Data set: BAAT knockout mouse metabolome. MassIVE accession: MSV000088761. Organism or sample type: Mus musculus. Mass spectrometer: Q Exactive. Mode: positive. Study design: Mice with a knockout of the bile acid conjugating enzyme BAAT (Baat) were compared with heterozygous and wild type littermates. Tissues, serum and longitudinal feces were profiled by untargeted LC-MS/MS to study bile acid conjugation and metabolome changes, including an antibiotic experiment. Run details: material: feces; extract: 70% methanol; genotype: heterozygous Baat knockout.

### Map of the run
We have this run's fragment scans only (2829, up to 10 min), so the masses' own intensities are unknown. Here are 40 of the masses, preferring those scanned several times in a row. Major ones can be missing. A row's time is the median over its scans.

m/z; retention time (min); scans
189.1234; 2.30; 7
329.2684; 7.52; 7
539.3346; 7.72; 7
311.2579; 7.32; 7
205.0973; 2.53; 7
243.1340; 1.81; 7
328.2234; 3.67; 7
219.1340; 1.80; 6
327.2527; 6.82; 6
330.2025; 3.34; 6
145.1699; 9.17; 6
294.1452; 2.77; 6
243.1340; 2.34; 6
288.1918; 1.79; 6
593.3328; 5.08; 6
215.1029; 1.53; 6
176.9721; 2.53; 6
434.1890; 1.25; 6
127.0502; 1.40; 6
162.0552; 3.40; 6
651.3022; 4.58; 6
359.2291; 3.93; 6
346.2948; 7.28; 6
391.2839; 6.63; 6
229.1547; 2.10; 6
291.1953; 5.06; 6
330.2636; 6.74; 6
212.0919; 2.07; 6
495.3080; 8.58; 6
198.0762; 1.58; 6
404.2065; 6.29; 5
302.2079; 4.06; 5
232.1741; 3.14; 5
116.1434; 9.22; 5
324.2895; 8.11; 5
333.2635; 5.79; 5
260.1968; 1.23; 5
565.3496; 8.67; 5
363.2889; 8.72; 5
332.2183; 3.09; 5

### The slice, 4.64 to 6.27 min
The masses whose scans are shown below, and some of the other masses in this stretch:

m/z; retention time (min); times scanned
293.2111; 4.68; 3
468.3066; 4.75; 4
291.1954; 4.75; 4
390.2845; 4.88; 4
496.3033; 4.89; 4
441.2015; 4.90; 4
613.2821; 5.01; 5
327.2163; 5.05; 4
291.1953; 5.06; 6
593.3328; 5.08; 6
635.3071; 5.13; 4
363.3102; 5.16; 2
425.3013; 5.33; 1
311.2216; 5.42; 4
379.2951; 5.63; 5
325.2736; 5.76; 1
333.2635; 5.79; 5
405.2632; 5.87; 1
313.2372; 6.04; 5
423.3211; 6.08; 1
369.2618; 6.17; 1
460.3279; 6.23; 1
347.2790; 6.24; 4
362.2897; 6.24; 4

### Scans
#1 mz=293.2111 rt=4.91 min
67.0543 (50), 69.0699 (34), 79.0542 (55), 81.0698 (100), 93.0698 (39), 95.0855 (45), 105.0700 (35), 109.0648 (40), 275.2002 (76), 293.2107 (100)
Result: FA 18:2;O3, C18H32O5, [M+H-2H2O]+ (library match). Class: fatty acid.

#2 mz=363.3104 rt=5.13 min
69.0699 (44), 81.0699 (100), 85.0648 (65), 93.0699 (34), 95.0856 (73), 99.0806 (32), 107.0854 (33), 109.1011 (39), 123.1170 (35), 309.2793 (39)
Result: Likely formula C20H42O5 ([M+H]+, ion C20H43O5+).

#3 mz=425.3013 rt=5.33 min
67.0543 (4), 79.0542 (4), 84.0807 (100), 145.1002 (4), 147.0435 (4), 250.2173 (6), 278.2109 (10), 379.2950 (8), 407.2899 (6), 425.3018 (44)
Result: Ion C23H41N2O5+; neutral C23H40N2O5, RDBE 5; structure open.

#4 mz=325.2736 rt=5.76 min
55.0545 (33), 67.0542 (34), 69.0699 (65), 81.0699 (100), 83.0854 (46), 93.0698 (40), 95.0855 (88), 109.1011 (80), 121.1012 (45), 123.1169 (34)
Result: Level 3: related to FA 20:3;O2, with +H2 -O (-13.9793 Da). Formula C20H36O3, [M+H]+. Likely change: a carbonyl reduced to CH2. The formula is firmer than the structure.

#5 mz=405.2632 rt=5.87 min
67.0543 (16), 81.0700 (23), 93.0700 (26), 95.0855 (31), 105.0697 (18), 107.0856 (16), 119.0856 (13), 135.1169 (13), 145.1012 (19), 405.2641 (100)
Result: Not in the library, but it fragments like 19-Hydroxybufalin (CC12CCC3C(CCC4CC(O)CCC43CO)C1(O)CCC2c1ccc(=O)oc1) offset by +2.0157 = +H2. So [M+H]+ of C24H36O5. The scaffold is a hypothesis.

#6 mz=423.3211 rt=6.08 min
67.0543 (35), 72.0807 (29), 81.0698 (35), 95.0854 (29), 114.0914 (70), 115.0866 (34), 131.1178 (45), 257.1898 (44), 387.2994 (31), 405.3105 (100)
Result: Likely formula C24H42N2O4 ([M+H]+, ion C24H43N2O4+).

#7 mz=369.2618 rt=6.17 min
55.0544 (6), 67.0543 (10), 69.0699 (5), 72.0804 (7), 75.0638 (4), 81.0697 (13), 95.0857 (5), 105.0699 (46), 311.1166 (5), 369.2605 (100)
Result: Likely formula C19H38O5 ([M+Na]+, ion C19H38NaO5+). Likely class: Fatty Acyls. Another ion of the same compound would help confirm this.

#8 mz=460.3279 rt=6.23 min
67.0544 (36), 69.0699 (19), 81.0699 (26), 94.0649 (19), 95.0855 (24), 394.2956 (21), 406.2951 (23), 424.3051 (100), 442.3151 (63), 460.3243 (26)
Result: Ion formula C24H46NO7+; adduct and structure open.

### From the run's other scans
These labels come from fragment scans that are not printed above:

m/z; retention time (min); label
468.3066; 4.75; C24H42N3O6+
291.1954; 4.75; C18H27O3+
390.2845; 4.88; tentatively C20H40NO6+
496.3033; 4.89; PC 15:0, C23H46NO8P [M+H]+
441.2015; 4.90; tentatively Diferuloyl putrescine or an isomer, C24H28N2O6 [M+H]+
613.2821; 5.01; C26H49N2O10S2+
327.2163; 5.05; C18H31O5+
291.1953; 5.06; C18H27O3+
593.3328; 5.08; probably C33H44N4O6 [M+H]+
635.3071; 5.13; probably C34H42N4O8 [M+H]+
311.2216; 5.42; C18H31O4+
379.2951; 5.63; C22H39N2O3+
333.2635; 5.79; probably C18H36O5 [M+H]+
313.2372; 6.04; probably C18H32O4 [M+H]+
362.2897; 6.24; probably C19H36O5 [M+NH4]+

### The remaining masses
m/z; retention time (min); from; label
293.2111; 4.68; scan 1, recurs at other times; putatively FA 18:2;O3, C18H32O5 [M+H-2H2O]+ (perhaps background, or a peak's tail)
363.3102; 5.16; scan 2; probably C20H42O5 [M+H]+
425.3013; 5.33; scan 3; C23H41N2O5+
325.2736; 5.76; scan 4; probably C20H36O3 [M+H]+
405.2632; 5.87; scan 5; probably C24H36O5 [M+H]+
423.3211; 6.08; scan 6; probably C24H42N2O4 [M+H]+
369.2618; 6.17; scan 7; probably C19H38O5 [M+Na]+
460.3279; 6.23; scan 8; C24H46NO7+
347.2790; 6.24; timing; probably [M+H]+ of the molecule that gives 369.2618 (C19H38O5)

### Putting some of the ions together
- At 6.17 min, 2 masses probably come from one molecule, C19H38O5: 369.2618 [M+Na]+ and 347.2790 [M+H]+.